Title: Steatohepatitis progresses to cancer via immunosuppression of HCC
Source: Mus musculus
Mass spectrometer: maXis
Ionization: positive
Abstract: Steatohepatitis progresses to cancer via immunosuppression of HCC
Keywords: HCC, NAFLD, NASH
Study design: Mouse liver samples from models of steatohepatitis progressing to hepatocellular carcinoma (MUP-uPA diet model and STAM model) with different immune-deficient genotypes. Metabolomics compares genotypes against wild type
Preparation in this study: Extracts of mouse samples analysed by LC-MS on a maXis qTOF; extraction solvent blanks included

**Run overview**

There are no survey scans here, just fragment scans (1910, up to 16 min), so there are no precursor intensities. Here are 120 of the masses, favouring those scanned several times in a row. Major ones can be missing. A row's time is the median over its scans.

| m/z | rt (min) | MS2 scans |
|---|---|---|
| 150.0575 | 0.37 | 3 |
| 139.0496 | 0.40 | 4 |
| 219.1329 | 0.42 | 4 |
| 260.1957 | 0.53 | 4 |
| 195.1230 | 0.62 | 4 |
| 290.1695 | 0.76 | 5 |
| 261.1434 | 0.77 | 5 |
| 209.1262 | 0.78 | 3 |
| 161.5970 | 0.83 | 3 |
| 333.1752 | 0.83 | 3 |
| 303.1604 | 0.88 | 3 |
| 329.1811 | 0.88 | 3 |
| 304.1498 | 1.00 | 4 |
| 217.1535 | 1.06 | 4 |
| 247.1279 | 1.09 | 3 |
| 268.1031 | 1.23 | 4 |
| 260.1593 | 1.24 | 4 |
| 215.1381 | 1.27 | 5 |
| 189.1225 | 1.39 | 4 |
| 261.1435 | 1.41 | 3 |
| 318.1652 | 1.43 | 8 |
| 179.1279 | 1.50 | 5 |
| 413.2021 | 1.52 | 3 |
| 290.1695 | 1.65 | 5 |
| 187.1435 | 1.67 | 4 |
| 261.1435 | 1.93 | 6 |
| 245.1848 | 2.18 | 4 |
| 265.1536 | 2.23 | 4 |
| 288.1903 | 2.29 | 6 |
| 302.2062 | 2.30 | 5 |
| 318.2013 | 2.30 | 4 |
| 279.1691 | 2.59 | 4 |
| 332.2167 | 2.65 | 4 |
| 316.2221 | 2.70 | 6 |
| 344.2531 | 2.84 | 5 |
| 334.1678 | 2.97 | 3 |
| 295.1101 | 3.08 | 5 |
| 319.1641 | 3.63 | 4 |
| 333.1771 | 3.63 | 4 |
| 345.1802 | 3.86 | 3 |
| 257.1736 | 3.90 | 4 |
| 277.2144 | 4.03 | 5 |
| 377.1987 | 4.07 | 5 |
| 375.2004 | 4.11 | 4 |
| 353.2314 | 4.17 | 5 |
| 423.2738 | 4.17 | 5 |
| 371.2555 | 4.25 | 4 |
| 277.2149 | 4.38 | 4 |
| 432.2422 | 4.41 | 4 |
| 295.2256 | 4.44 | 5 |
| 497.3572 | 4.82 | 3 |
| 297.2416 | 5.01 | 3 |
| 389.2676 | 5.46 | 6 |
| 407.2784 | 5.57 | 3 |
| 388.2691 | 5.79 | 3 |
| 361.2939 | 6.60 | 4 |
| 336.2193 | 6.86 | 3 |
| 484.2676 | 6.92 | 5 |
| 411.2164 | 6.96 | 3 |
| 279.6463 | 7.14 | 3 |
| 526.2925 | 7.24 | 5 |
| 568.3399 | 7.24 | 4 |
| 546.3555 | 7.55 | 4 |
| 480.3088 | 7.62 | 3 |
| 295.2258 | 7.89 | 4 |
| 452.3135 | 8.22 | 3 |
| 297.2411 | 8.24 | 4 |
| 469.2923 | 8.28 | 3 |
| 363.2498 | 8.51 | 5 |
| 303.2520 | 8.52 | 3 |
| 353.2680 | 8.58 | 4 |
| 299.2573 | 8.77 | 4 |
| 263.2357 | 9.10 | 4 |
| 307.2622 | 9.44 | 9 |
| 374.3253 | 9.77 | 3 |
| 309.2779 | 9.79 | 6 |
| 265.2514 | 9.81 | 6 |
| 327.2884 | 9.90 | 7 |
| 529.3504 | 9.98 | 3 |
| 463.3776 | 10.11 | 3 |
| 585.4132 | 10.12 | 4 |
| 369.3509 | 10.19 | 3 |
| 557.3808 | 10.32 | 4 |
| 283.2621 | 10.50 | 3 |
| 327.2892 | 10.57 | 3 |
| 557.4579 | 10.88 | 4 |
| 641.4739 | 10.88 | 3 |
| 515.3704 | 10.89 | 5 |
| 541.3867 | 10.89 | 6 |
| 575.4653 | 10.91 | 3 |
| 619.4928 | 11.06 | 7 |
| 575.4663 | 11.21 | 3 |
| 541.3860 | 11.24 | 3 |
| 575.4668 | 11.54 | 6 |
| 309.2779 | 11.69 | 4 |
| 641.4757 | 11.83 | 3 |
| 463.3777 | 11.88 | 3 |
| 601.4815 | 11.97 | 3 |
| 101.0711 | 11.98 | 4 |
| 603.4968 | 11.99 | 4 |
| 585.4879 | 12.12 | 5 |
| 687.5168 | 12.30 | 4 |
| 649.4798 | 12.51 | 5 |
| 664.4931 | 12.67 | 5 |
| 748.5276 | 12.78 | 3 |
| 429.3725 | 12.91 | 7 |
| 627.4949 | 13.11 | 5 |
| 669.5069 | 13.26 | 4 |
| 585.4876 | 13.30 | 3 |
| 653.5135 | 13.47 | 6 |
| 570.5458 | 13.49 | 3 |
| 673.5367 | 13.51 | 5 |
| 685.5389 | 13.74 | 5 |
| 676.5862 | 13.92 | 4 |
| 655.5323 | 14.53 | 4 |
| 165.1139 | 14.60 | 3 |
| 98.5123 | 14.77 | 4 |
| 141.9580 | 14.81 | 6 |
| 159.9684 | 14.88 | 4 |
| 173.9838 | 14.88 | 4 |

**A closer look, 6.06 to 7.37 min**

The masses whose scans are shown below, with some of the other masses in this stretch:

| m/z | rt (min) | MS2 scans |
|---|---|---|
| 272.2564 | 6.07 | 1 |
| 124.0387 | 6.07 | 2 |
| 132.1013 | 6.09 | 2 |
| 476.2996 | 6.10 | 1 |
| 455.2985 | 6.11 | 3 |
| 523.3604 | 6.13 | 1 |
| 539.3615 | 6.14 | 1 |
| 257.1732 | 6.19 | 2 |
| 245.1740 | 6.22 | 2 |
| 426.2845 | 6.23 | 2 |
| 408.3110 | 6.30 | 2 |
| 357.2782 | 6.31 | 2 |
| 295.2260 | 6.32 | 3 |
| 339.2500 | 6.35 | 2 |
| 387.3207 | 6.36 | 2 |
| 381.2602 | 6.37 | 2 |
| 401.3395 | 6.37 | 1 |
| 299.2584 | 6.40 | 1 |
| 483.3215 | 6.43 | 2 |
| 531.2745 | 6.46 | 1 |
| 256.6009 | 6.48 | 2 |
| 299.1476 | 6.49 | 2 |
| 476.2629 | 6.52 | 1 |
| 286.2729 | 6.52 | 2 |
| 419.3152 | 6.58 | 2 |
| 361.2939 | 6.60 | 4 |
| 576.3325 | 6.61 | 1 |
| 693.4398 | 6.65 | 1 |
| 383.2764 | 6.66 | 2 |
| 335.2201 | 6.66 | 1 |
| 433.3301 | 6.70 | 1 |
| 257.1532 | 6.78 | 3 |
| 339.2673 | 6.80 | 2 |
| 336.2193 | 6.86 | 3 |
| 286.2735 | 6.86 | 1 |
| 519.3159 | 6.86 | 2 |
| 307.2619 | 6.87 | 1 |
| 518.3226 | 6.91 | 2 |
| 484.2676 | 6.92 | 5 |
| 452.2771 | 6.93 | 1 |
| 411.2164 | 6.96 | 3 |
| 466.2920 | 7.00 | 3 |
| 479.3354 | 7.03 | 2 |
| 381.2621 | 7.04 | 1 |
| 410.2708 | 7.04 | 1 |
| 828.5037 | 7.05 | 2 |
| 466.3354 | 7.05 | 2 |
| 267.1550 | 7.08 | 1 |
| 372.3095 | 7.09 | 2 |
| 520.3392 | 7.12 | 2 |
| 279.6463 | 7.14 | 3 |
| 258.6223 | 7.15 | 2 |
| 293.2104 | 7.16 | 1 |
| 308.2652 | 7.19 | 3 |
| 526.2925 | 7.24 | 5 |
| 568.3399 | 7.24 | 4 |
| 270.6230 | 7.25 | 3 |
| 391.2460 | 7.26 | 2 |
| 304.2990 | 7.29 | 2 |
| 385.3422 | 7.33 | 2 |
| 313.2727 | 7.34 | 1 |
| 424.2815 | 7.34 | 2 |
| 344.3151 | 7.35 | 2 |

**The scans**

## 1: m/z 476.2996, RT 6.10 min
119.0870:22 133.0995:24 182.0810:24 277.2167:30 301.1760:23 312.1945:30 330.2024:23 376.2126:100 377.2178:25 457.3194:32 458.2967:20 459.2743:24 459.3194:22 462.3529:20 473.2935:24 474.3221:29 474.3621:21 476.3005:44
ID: Best ion formula, uncertain: C27H42NO6+.

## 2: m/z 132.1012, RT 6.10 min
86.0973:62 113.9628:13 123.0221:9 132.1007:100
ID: Likely formula C6H13NO2 ([M+H]+, ion C6H14NO2+). Likely class: Carboxylic acids and derivatives.
Annotated peaks:
- 86.0973 C5H12N+ (loss of CH2O2)
- 132.1007 precursor

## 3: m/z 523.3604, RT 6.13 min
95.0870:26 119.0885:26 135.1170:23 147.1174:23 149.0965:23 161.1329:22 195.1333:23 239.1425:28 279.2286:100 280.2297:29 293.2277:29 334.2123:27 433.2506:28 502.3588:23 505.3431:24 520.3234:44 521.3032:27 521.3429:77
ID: Best ion formula, uncertain: C30H51O7+. Some main peaks are unassigned, so the spectrum may be mixed.

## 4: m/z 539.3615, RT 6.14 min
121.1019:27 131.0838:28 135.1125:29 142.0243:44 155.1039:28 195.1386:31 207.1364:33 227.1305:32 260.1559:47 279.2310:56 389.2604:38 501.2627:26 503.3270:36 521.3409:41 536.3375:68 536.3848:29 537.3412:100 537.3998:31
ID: Low-mass fragments fit 121.1019 C9H13+.

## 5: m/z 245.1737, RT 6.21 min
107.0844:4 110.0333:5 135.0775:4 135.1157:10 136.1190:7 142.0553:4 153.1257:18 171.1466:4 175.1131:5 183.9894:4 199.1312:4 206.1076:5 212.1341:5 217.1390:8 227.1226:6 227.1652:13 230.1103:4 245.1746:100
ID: Composition C13H25O4+; not identified further.

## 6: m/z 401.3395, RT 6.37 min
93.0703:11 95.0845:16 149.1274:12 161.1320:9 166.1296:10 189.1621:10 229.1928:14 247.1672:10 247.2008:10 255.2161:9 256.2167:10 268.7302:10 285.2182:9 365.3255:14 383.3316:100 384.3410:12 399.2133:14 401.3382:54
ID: Composition C27H45O2+; not identified further.
Annotated peaks:
- 93.0703 C7H9+
- 95.0845 C7H11+
- 161.1320 C12H17+
- 189.1621 C14H21+
- 229.1928 C17H25+ (loss of C10H20O2)
- 247.1672 C16H23O2+ (loss of C11H22)
- 383.3316 C27H43O+ (loss of H2O)
- 401.3382 precursor
Ranked candidates for C27H44O2 [M+H]+:
- alfacalcidol, C=C1C(=CC=C2CCCC3(C)C2CCC3C(C)CCCC(C)C)CC(O)CC1O (0.33)
- cholesta-5,7-dien-3beta,25-diol, CC(CCCC(C)(C)O)C1CCC2C3=CC=C4CC(O)CCC4(C)C3CCC21C (0.11)
- 3beta-hydroxy-5-cholesten-26-al, CC(C=O)CCCC(C)C1CCC2C3CC=C4CC(O)CCC4(C)C3CCC12C (0.07)
- 25-epoxycholesterol, CC(CCC1OC1(C)C)C1CCC2C3CC=C4CC(O)CCC4(C)C3CCC12C (0.03)
- something else (0.46)

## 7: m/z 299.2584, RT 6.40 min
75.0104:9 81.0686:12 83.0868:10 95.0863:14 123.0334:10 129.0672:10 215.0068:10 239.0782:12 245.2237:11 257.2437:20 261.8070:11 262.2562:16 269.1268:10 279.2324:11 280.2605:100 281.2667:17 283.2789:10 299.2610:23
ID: Best ion formula, uncertain: C18H35O3+. A better scan would help confirm this. Some main peaks are unassigned, so the spectrum may be mixed.

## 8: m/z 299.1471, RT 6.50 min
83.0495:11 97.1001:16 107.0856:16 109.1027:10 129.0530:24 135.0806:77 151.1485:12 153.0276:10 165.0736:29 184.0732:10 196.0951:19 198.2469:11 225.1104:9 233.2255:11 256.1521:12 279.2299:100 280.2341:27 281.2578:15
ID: Best ion formula, uncertain: C15H23O6+. A better scan would help confirm this. Some main peaks are unassigned, so the spectrum may be mixed.

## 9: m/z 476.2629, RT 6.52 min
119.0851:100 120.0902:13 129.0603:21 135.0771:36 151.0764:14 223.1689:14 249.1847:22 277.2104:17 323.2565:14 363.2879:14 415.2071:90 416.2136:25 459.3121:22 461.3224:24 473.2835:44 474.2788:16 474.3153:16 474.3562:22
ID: Low-mass fragments fit 119.0851 C9H11+.

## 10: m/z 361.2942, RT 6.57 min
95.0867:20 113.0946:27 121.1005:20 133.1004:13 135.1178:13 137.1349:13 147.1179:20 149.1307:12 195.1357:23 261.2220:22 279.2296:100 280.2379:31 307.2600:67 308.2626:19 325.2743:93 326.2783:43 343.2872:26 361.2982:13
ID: Likely formula C20H40O5 ([M+H]+, ion C20H41O5+).
Annotated peaks:
- 113.0946 C7H13O+
- 121.1005 C9H13+
- 133.1004 C10H13+
- 261.2220 C18H29O+
- 279.2296 C18H31O2+
- 307.2600 C20H35O2+ (loss of 3 H2O)
- 325.2743 C20H37O3+ (loss of 2 H2O)
- 361.2982 precursor

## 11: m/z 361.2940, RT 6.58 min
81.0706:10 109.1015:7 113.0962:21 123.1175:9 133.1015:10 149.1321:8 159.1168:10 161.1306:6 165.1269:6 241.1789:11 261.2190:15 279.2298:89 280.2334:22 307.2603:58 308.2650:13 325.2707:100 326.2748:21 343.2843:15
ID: Likely formula C20H40O5 ([M+H]+, ion C20H41O5+).
Annotated peaks:
- 81.0706 C6H9+
- 109.1015 C8H13+
- 113.0962 C7H13O+
- 123.1175 C9H15+
- 133.1015 C10H13+
- 149.1321 C11H17+
- 159.1168 C12H15+
- 165.1269 C11H17O+
- 261.2190 C18H29O+
- 279.2298 C18H31O2+
- 307.2603 C20H35O2+ (loss of 3 H2O)
- 325.2707 C20H37O3+ (loss of 2 H2O)
- 343.2843 C20H39O4+ (loss of H2O)

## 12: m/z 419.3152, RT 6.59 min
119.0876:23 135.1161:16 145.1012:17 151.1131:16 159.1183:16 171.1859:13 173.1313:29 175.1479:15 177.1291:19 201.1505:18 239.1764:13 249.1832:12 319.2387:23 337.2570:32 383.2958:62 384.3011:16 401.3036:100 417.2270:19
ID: Composition C26H43O4+; not identified further.
Annotated peaks:
- 135.1161 C10H15+
- 145.1012 C11H13+
- 173.1313 C13H17+
- 175.1479 C13H19+
- 249.1832 C16H25O2+ (loss of C10H18O2)
- 319.2387 C24H31+
- 383.2958 C26H39O2+ (loss of 2 H2O)
- 401.3036 C26H41O3+ (loss of H2O)

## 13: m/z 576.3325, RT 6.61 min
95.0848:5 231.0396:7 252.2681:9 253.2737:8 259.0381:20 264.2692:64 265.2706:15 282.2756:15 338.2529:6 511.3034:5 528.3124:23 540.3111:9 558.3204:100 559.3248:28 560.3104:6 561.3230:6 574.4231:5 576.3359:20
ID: Mass differences fit H2O to 558.3204. Ranked ion formulas (unconfirmed): C35H46NO6+ 0.66. Assuming C35H46NO6+: assigned ions: 558.3204 C35H44NO5+, 540.3111 C35H42NO4+, 528.3124 C34H42NO4+, 511.3034 C31H43O6+, 338.2529 C16H36NO6+, 264.2692 C18H34N+, 252.2681 C17H34N+, 95.0848 C7H11+.

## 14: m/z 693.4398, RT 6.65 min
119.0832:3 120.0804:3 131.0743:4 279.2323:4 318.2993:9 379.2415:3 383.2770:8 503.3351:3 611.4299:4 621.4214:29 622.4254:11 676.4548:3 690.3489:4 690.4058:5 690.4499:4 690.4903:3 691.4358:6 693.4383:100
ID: Low-mass fragments fit 120.0804 C8H10N+.

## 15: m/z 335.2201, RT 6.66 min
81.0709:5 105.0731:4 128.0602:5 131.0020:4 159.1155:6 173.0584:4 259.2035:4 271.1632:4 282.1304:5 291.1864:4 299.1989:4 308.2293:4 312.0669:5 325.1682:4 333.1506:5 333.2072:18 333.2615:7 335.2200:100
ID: Best ion formula, uncertain: C20H31O4+.

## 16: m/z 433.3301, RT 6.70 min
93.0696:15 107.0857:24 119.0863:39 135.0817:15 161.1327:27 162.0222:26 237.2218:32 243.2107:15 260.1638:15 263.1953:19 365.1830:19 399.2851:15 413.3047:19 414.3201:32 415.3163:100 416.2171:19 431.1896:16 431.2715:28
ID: Low-mass fragments fit 161.1327 C12H17+, 119.0863 C9H11+, 107.0857 C8H11+, 93.0696 C7H9+.

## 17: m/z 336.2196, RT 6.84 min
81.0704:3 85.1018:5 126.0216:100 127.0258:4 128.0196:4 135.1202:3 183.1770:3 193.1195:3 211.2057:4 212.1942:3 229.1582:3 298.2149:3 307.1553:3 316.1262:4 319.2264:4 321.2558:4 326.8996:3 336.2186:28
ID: Likely formula C16H33NO4S ([M+H]+, ion C16H34NO4S+).
Annotated peaks:
- 85.1018 C6H13+
- 126.0216 C2H8NO3S+
- 211.2057 C14H27O+ (loss of C2H7NO3S)
- 336.2186 precursor
Ranked candidates for C16H33NO4S [M+H]+:
- N-tetradecanoyl-taurine, CCCCCCCCCCCCCC(=O)NCCS(=O)(=O)O (0.38)
- something else (0.62)

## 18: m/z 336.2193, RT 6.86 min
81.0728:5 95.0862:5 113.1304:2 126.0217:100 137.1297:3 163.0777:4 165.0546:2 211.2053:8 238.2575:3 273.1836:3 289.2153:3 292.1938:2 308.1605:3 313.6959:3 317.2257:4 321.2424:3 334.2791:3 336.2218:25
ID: Likely formula C16H33NO4S ([M+H]+, ion C16H34NO4S+). Likely class: Fatty Acyls.
Annotated peaks:
- 95.0862 C7H11+
- 126.0217 C2H8NO3S+
- 163.0777 C7H15O2S+ (loss of C9H19NO2)
- 211.2053 C14H27O+ (loss of C2H7NO3S)
- 336.2218 precursor
Ranked candidates for C16H33NO4S [M+H]+:
- N-tetradecanoyl-taurine, CCCCCCCCCCCCCC(=O)NCCS(=O)(=O)O (0.41)
- something else (0.59)

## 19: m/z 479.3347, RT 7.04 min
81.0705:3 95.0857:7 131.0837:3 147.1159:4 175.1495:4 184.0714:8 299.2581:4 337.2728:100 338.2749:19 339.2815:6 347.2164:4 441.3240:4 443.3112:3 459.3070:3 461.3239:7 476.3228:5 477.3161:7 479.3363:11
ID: Best ion formula, uncertain: C28H47O6+.
Annotated peaks:
- 95.0857 C7H11+
- 147.1159 C11H15+
- 299.2581 C18H35O3+ (loss of C10H12O3)
- 337.2728 C21H37O3+ (loss of C7H10O3)
- 461.3239 C28H45O5+ (loss of H2O)
- 479.3363 precursor

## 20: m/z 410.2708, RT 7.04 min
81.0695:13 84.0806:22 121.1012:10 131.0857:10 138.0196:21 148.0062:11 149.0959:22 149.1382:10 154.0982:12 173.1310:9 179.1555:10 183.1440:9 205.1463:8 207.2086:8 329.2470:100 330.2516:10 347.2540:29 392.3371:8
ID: Low-mass fragments fit 149.1382 C5H17N4O+, 131.0857 C10H11+, 121.1012 C9H13+, 84.0806 C5H10N+, 81.0695 C6H9+.

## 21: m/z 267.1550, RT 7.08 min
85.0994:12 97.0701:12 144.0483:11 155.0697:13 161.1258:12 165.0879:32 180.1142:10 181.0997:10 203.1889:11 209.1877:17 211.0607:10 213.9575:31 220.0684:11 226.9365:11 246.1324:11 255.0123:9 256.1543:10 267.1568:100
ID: Best ion formula, uncertain: C13H24NaO4+. This ion alone may not settle the call. Some main peaks are unassigned, so the spectrum may be mixed.

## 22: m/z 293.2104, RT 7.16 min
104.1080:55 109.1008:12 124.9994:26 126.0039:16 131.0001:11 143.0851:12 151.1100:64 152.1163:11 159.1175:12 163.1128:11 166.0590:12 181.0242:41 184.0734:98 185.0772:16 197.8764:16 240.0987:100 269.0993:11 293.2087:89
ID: Low-mass fragments fit 159.1175 C12H15+, 109.1008 C8H13+.

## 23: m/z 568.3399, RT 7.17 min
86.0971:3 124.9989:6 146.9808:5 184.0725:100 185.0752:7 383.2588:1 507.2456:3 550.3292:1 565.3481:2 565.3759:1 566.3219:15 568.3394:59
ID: Composition C30H51NO7P+; not identified further.
Annotated peaks:
- 124.9989 C2H6O4P+
- 184.0725 C5H15NO4P+
- 568.3394 precursor

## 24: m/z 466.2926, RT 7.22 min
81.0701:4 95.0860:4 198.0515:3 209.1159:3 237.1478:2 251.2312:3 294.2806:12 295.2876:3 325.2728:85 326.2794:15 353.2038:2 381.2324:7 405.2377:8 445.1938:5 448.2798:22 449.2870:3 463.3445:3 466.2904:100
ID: Lipid: LPE 17:1 (C22H44NO7P, [M+H]+).
Annotated peaks:
- 81.0701 C6H9+
- 95.0860 C7H11+
- 294.2806 C19H36NO+ (loss of C3H9O6P)
- 325.2728 C20H37O3+ (loss of C2H8NO4P)
- 405.2377 C20H38O6P+ (loss of C2H7NO)
- 448.2798 C22H43NO6P+ (loss of H2O)
- 466.2904 precursor

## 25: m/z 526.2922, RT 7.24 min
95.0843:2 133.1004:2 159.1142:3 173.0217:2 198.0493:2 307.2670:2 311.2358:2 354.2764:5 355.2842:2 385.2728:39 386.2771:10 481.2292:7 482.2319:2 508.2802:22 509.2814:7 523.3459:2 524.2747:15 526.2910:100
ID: lysophosphatidylethanolamine; LPE 22:6; C27H44NO7P; [M+H]+.
Annotated peaks:
- 95.0843 C7H11+
- 133.1004 C10H13+
- 355.2842 C21H39O4+ (loss of C6H6NO3P)
- 385.2728 C25H37O3+ (loss of C2H8NO4P)
- 508.2802 C27H43NO6P+ (loss of H2O)
- 526.2910 precursor

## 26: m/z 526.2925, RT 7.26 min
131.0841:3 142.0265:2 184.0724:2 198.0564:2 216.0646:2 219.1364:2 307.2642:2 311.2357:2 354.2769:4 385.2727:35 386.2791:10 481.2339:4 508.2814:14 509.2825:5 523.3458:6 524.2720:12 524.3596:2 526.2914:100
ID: Lipid: LPE 22:6 (C27H44NO7P, [M+H]+).
Annotated peaks:
- 131.0841 C10H11+
- 142.0265 C2H9NO4P+
- 216.0646 C12H10NO3+
- 219.1364 C14H19O2+
- 307.2642 C20H35O2+
- 385.2727 C25H37O3+ (loss of C2H8NO4P)
- 386.2791 C21H41NO3P+ (loss of C6H4O4)
- 481.2339 C25H38O7P+ (loss of C2H7N)
- 508.2814 C27H43NO6P+ (loss of H2O)
- 526.2914 precursor

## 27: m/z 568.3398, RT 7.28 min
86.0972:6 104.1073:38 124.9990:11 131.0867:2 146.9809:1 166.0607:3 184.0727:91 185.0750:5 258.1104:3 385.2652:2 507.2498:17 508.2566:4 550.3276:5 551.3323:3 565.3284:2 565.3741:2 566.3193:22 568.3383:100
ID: lysophosphatidylcholine; LPC 22:6; C30H50NO7P; [M+H]+.
Annotated peaks:
- 86.0972 C5H12N+
- 104.1073 C5H14NO+
- 124.9990 C2H6O4P+
- 184.0727 C5H15NO4P+
- 550.3276 C30H49NO6P+ (loss of H2O)
- 568.3383 precursor

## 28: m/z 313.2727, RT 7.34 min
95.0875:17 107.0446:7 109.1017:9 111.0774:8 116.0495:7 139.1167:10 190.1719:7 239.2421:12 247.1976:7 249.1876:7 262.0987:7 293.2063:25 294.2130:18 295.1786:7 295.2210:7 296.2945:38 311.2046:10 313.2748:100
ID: Best ion formula, uncertain: C19H37O3+. May be an in-source fragment. Some main peaks are unassigned, so the spectrum may be mixed.

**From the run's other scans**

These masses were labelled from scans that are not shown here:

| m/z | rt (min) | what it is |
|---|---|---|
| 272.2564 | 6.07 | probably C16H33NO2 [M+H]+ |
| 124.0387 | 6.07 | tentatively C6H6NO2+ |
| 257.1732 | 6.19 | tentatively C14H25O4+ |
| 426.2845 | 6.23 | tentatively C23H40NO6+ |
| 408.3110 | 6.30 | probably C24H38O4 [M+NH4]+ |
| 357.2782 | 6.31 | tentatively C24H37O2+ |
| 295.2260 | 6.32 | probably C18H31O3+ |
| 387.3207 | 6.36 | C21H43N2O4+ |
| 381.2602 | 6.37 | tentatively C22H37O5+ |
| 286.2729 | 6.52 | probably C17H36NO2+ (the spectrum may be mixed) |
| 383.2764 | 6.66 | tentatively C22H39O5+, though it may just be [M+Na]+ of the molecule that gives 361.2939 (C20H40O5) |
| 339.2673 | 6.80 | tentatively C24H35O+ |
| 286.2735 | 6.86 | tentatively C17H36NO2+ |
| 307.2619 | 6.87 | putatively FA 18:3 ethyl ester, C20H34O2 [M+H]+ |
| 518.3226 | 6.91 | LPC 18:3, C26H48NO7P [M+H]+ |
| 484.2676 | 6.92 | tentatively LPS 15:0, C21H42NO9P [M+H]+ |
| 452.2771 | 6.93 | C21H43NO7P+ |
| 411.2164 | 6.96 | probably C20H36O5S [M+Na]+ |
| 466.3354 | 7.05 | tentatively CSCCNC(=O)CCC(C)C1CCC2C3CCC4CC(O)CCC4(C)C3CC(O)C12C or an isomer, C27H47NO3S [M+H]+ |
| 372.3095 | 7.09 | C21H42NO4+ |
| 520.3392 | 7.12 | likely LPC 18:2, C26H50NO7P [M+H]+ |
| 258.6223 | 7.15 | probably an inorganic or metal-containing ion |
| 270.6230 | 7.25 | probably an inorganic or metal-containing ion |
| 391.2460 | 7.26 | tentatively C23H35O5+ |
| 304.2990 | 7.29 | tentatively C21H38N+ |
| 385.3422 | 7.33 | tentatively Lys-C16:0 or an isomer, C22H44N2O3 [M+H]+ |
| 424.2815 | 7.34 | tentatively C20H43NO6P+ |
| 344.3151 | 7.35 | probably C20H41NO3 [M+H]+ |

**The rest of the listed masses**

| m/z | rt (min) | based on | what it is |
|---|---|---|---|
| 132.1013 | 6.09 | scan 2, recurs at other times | probably C6H13NO2 [M+H]+ (perhaps background, or a peak's tail) |
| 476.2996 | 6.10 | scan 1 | tentatively C27H42NO6+ |
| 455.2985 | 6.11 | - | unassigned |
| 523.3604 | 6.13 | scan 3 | tentatively C30H51O7+ (the spectrum may be mixed) |
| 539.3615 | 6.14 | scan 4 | unassigned |
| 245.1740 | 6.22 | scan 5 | probably C13H25O4+ |
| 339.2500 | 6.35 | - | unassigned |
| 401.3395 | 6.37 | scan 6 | C27H45O2+ |
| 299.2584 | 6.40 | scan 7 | tentatively C18H35O3+ (the spectrum may be mixed) |
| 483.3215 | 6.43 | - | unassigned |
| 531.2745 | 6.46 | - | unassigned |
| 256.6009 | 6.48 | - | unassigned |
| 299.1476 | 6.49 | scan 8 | tentatively C15H23O6+ (the spectrum may be mixed) |
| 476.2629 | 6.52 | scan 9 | unassigned |
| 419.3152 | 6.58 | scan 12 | C26H43O4+ |
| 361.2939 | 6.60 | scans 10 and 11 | probably C20H40O5 [M+H]+ |
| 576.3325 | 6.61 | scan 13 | unassigned |
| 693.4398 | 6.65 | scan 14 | unassigned |
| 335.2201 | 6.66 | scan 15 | tentatively C20H31O4+ |
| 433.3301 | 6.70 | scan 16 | unassigned |
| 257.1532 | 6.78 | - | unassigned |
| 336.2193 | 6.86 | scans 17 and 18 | probably C16H33NO4S [M+H]+ |
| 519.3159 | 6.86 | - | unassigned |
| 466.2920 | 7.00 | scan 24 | LPE 17:1, C22H44NO7P [M+H]+ |
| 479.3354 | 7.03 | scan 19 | tentatively C28H47O6+ |
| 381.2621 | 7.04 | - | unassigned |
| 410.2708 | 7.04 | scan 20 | unassigned |
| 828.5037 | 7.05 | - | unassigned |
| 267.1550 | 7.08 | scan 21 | tentatively C13H24NaO4+ (the spectrum may be mixed) |
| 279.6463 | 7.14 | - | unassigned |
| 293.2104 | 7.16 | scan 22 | unassigned |
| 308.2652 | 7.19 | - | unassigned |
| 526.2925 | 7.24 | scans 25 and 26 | LPE 22:6, C27H44NO7P [M+H]+ |
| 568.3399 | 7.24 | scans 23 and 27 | LPC 22:6, C30H50NO7P [M+H]+ |
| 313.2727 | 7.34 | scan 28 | tentatively C19H37O3+ (the spectrum may be mixed) |